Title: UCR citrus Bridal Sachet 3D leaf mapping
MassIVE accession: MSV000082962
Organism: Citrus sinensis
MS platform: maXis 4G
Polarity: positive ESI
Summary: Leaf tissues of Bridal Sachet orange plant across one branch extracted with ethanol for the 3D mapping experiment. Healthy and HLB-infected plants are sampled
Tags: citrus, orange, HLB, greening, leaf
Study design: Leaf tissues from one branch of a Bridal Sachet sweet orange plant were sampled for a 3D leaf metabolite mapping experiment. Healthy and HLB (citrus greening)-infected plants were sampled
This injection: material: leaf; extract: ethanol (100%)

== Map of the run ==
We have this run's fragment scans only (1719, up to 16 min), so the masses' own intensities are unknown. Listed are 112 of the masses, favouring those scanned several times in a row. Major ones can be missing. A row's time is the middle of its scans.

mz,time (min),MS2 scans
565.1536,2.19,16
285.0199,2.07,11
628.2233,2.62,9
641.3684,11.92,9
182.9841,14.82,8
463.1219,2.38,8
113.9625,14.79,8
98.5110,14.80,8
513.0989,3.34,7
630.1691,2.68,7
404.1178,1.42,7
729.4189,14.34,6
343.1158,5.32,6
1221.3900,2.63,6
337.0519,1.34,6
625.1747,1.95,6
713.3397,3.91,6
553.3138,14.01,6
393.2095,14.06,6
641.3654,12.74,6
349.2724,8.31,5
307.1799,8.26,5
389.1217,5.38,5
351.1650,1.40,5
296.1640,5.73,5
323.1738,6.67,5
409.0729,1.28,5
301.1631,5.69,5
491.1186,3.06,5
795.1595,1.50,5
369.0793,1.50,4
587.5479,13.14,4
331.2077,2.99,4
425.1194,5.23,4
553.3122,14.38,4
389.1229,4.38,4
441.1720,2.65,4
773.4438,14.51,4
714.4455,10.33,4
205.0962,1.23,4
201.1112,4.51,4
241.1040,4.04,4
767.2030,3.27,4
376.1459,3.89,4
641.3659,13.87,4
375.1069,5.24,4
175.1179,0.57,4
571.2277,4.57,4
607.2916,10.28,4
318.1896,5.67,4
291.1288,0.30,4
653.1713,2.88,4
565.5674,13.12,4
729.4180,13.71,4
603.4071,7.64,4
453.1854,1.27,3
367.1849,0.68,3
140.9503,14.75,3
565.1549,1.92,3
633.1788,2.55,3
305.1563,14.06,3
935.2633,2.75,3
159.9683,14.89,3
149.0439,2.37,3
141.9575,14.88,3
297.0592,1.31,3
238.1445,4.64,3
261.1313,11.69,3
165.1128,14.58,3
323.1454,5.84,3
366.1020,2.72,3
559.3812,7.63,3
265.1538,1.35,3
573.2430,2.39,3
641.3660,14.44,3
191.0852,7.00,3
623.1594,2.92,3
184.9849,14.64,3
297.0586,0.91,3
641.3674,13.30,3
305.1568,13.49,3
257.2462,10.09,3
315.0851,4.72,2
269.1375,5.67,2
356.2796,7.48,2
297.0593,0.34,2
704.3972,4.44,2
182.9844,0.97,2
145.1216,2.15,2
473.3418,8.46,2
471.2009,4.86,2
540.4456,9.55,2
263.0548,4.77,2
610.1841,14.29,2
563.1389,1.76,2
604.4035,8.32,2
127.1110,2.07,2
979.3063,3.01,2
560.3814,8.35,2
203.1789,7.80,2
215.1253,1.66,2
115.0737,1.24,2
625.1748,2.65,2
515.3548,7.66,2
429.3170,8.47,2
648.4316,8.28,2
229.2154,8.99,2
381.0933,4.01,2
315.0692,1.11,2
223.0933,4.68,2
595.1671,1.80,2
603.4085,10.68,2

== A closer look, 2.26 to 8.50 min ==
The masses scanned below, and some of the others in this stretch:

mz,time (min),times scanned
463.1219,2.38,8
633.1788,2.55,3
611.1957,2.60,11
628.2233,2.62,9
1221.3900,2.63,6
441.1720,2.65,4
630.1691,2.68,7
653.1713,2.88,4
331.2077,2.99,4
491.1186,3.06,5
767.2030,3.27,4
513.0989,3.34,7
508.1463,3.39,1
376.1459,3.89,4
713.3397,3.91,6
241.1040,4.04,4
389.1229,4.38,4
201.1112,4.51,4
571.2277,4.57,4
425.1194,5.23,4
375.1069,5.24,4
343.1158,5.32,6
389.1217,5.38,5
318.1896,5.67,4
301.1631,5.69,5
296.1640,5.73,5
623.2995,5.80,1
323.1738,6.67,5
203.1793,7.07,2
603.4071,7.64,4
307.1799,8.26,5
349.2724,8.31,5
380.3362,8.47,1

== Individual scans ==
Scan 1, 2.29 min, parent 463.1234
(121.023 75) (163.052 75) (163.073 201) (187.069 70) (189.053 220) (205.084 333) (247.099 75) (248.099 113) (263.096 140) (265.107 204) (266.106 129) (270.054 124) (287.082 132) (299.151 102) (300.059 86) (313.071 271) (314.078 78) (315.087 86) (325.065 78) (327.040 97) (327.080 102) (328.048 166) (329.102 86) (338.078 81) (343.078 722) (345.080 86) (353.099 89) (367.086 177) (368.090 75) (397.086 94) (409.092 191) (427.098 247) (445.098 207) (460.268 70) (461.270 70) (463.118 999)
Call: Composition C22H23O11+; not identified further. (p = 0.97).
Peak formulas, by exact mass: 463.118 precursor | 427.098 C22H19O9+ (loss of 2 H2O) | 409.092 C22H17O8+ (loss of 3 H2O) | 353.099 C20H17O6+ | 343.078 C18H15O7+ | 329.102 C18H17O6+ | 315.087 C17H15O6+ | 313.071 C17H13O6+ | 265.107 C14H17O5+ | 205.084 C12H13O3+ | 189.053 C11H9O3+ | 163.073 C10H11O2+ | 163.052 C13H7+

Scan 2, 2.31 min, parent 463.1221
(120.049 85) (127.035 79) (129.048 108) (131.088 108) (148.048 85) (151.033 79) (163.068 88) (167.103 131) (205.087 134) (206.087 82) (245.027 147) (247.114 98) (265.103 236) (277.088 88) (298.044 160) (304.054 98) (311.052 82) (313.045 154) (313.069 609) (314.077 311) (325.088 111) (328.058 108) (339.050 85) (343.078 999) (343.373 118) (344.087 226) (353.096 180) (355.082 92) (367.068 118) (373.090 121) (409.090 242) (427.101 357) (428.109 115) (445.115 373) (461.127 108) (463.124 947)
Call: Composition C22H23O11+; not identified further. (p = 0.98).
Peak formulas, by exact mass: 463.124 precursor | 445.115 C22H21O10+ (loss of H2O) | 427.101 C22H19O9+ (loss of 2 H2O) | 409.090 C22H17O8+ (loss of 3 H2O) | 373.090 C19H17O8+ (loss of C3H6O3) | 367.068 C16H15O10+ (loss of C6H8O) | 355.082 C19H15O7+ | 343.078 C18H15O7+ | 325.088 C15H17O8+ | 313.069 C17H13O6+ | 311.052 C17H11O6+ | 277.088 C11H17O8+ | 245.027 C9H9O8+ | 205.087 C12H13O3+

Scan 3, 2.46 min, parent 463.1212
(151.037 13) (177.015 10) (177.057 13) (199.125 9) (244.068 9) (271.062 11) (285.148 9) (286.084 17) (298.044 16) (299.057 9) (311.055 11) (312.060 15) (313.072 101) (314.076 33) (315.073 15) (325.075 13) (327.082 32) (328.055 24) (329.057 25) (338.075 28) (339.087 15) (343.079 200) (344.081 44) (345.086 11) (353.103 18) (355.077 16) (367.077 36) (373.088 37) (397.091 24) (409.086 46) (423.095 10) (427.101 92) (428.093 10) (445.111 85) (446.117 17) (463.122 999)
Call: Composition C22H23O11+; not identified further. (p = 1.00). Likely class: Flavonoids.
Peak formulas, by exact mass: 463.122 precursor | 445.111 C22H21O10+ (loss of H2O) | 427.101 C22H19O9+ (loss of 2 H2O) | 409.086 C22H17O8+ (loss of 3 H2O) | 397.091 C21H17O8+ | 373.088 C19H17O8+ (loss of C3H6O3) | 367.077 C20H15O7+ | 355.077 C19H15O7+ | 353.103 C20H17O6+ | 343.079 C18H15O7+ | 339.087 C19H15O6+ | 325.075 C11H17O11+ | 315.073 C13H15O9+ | 313.072 C17H13O6+ | 311.055 C17H11O6+ | 299.057 C9H15O11+ | 285.148 C18H21O3+ | 271.062 C15H11O5+

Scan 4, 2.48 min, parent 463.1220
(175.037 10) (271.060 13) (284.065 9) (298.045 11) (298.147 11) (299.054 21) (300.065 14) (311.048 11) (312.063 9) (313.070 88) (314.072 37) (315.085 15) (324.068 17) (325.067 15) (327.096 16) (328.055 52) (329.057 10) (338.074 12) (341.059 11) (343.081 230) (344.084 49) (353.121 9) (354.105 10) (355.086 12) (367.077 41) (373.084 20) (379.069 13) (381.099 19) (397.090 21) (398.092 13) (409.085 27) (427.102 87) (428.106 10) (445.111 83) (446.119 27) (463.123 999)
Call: Composition C22H23O11+; not identified further. (p = 1.00). Likely class: Flavonoids. May be an in-source fragment.
Peak formulas, by exact mass: 463.123 precursor | 445.111 C22H21O10+ (loss of H2O) | 427.102 C22H19O9+ (loss of 2 H2O) | 397.090 C21H17O8+ | 381.099 C21H17O7+ | 367.077 C20H15O7+ | 343.081 C18H15O7+ | 325.067 C18H13O6+ | 315.085 C17H15O6+ | 313.070 C17H13O6+ | 299.054 C16H11O6+ | 271.060 C15H11O5+ | 175.037 C10H7O3+

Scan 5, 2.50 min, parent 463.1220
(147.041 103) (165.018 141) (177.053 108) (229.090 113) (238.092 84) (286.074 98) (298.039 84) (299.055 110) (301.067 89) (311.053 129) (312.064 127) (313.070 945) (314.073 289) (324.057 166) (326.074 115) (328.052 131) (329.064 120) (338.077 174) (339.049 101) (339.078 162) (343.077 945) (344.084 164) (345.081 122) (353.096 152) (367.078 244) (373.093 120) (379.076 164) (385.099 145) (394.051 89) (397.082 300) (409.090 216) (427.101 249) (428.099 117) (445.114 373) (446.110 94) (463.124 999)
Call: Composition C22H23O11+; not identified further. (p = 1.00). Likely class: Flavonoids. May be an in-source fragment.
Peak formulas, by exact mass: 463.124 precursor | 445.114 C22H21O10+ (loss of H2O) | 427.101 C22H19O9+ (loss of 2 H2O) | 409.090 C22H17O8+ (loss of 3 H2O) | 373.093 C19H17O8+ (loss of C3H6O3) | 367.078 C20H15O7+ | 343.077 C18H15O7+ | 329.064 C17H13O7+ | 313.070 C17H13O6+ | 311.053 C17H11O6+ | 301.067 C16H13O6+ | 299.055 C16H11O6+ | 177.053 C10H9O3+ | 165.018 C8H5O4+

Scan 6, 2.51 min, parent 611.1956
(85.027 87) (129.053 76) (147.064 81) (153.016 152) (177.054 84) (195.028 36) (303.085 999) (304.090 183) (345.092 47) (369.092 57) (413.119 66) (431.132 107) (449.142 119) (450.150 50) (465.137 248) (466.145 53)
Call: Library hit: Hesperidin; C28H34O15; [M+H]+; COc1ccc(C2CC(=O)c3c(O)cc(OC4OC(COC5OC(C)C(O)C(O)C5O)C(O)C(O)C4O)cc3O2)cc1O. Stereochemistry is not determined. Compound class: Phenylpropanoids and polyketides / Flavonoids.
Peak formulas, by exact mass: 465.137 C22H25O11+ | 449.142 C22H25O10+ | 431.132 C22H23O9+ | 413.119 C22H21O8+ | 303.085 C16H15O6+ | 195.028 C9H7O5+ | 177.054 C10H9O3+ | 147.064 C6H11O4+ | 129.053 C6H9O3+ | 85.027 C4H5O2+

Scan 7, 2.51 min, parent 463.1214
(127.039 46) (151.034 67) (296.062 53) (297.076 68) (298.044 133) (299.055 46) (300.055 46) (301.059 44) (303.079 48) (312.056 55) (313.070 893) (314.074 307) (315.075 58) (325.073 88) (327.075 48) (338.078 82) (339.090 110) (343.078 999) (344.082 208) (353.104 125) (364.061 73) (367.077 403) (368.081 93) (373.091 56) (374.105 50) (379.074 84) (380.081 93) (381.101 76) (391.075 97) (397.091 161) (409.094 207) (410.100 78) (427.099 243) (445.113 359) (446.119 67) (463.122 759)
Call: Composition C22H23O11+; not identified further. (p = 1.00). Likely class: Flavonoids. May be an in-source fragment.
Peak formulas, by exact mass: 463.122 precursor | 445.113 C22H21O10+ (loss of H2O) | 427.099 C22H19O9+ (loss of 2 H2O) | 409.094 C22H17O8+ (loss of 3 H2O) | 397.091 C21H17O8+ | 373.091 C19H17O8+ (loss of C3H6O3) | 367.077 C20H15O7+ | 343.078 C18H15O7+ | 325.073 C11H17O11+ | 313.070 C17H13O6+ | 299.055 C16H11O6+ | 297.076 C17H13O5+ | 127.039 C6H7O3+

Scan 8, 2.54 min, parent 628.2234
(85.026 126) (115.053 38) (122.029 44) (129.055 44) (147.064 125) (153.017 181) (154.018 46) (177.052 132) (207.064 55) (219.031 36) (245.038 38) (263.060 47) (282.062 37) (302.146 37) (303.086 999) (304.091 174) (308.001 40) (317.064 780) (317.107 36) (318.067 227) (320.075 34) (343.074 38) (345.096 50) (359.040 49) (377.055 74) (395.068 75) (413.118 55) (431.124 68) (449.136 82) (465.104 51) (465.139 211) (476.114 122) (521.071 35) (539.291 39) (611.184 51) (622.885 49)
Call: Comes out with scan 6, and the two masses fit one molecule, C28H34O15, as [M+H]+ there and [M+NH4]+ here. Hesperidin, COc1ccc(C2CC(=O)c3c(O)cc(OC4OC(COC5OC(C)C(O)C(O)C5O)C(O)C(O)C4O)cc3O2)cc1O or a close isomer (C28H34O15, [M+NH4]+). (p = 0.95). Likely class: Flavonoids.
Chance of each structure for C28H34O15 [M+NH4]+: 0.34 Hesperidin, COc1ccc(C2CC(=O)c3c(O)cc(OC4OC(COC5OC(C)C(O)C(O)C5O)C(O)C(O)C4O)cc3O2)cc1O | 0.12 Neohesperidin, COc1ccc(C2CC(=O)c3c(O)cc(OC4OC(CO)C(O)C(O)C4OC4OC(C)C(O)C(O)C4O)cc3O2)cc1O | 0.04 Clematin, COc1cc(C2CC(=O)c3c(O)cc(OC4OC(COC5OC(C)C(O)C(O)C5O)C(O)C(O)C4O)cc3O2)ccc1O | 0.50 something else
Peak formulas, by exact mass: 465.139 C22H25O11+ | 465.104 C21H21O12+ | 377.055 C10H17O15+ | 345.096 C18H17O7+ | 317.064 C16H13O7+ | 303.086 C16H15O6+ | 263.060 C6H15O11+ | 207.064 C11H11O4+ | 153.017 C7H5O4+ | 147.064 C6H11O4+ | 129.055 C6H9O3+

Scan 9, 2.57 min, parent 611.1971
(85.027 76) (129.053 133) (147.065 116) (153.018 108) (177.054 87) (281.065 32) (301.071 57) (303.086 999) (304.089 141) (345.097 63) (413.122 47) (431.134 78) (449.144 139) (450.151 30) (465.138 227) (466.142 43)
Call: [M+H]+ of Hesperidin (C28H34O15); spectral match. COc1ccc(C2CC(=O)c3c(O)cc(OC4OC(COC5OC(C)C(O)C(O)C5O)C(O)C(O)C4O)cc3O2)cc1O Alternative with the same formula: Neohesperidin (COc1ccc(C2CC(=O)c3c(O)cc(OC4OC(CO)C(O)C(O)C4OC4OC(C)C(O)C(O)C4O)cc3O2)cc1O). Compound class: Phenylpropanoids and polyketides / Flavonoids.
Peak formulas, by exact mass: 465.138 C22H25O11+ | 449.144 C22H25O10+ | 431.134 C22H23O9+ | 413.122 C22H21O8+ | 345.097 C18H17O7+ | 303.086 C16H15O6+ | 177.054 C10H9O3+ | 153.018 C7H5O4+ | 147.065 C6H11O4+ | 129.053 C6H9O3+ | 85.027 C4H5O2+

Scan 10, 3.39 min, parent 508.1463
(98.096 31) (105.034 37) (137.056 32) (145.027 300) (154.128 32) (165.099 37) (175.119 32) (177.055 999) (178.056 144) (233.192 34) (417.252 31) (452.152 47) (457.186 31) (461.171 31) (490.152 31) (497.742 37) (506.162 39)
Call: Ion formula probably C23H26NO12+. (p = 0.57).
Peak formulas, by exact mass: 452.152 C21H26NO10+ (loss of C2O2) | 177.055 C10H9O3+ | 145.027 C9H5O2+

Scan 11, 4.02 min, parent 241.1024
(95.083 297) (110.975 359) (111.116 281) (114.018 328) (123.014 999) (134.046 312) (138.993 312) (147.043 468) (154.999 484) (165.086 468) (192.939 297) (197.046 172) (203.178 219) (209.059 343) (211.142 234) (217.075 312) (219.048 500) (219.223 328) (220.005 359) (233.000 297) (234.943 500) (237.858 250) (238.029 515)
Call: Small ions: 111.116 C8H15+. No formula scored well. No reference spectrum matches.

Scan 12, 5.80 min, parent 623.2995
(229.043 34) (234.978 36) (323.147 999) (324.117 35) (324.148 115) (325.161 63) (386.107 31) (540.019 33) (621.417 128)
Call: Ion formula probably C30H48NaO12+. (p = 0.52)

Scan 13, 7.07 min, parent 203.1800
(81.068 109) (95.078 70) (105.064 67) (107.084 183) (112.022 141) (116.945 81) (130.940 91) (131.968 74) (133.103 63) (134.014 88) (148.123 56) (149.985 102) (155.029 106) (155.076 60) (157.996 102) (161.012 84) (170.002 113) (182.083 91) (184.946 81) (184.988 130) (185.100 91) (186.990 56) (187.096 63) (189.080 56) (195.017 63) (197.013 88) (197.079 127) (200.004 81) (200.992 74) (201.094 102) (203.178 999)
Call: Ion formula probably C15H23+. This scan alone may not settle the call.

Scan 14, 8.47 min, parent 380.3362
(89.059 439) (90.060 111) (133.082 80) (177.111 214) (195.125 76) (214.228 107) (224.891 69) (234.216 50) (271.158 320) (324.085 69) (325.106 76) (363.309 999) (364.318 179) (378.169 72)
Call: Likely 3,6,9,12-Tetraoxatetracosan-1-ol, CCCCCCCCCCCCOCCOCCOCCOCCO or a close isomer (C20H42O5, [M+NH4]+). This scan alone may not settle the call. (p = 0.72).
Peak formulas, by exact mass: 363.309 C20H43O5+ (loss of NH3)

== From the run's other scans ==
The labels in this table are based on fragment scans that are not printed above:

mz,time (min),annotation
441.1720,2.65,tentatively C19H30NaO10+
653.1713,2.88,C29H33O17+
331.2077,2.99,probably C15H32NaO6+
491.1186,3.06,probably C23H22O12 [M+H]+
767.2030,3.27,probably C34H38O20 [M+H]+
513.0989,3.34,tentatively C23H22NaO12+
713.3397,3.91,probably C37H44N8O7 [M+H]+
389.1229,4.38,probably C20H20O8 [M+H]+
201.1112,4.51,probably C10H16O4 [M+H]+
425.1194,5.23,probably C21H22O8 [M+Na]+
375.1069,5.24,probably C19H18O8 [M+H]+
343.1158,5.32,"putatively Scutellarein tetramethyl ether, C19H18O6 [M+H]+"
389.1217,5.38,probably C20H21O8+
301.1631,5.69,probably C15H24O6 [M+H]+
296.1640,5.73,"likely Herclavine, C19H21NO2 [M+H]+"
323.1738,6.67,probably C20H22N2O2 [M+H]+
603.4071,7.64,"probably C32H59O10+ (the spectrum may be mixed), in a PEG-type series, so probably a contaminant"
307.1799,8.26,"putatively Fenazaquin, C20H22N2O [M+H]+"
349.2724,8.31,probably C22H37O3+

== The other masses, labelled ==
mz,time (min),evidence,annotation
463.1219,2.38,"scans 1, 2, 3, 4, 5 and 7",C22H23O11+
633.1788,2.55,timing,probably [M+Na]+ of the molecule that gives 611.1957 (putatively Hesperidin or an isomer)
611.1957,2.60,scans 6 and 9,"putatively Hesperidin or an isomer, C28H34O15 [M+H]+"
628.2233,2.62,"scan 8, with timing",probably [M+NH4]+ of the molecule that gives 611.1957 (putatively Hesperidin or an isomer)
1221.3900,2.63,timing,probably [2M+H]+ of the molecule that gives 611.1957 (putatively Hesperidin or an isomer)
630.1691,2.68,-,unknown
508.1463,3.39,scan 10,tentatively C23H26NO12+
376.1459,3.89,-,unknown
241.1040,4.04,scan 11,unknown
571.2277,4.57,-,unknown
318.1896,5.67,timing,probably [M+NH4]+ of the molecule that gives 301.1631 (C15H24O6)
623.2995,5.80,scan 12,tentatively C30H48NaO12+
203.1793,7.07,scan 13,tentatively C15H23+
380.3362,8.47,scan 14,"likely 3,6,9,12-Tetraoxatetracosan-1-ol or an isomer, C20H42O5 [M+NH4]+, usually a lab contaminant"

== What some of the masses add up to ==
- At 2.60 min, 4 masses probably come from one molecule, putatively Hesperidin or an isomer (C28H34O15): 611.1957 [M+H]+, 633.1788 [M+Na]+, 628.2233 [M+NH4]+ and 1221.3900 [2M+H]+.
- At 5.69 min, 2 masses probably come from one molecule, C15H24O6: 301.1631 [M+H]+ and 318.1896 [M+NH4]+.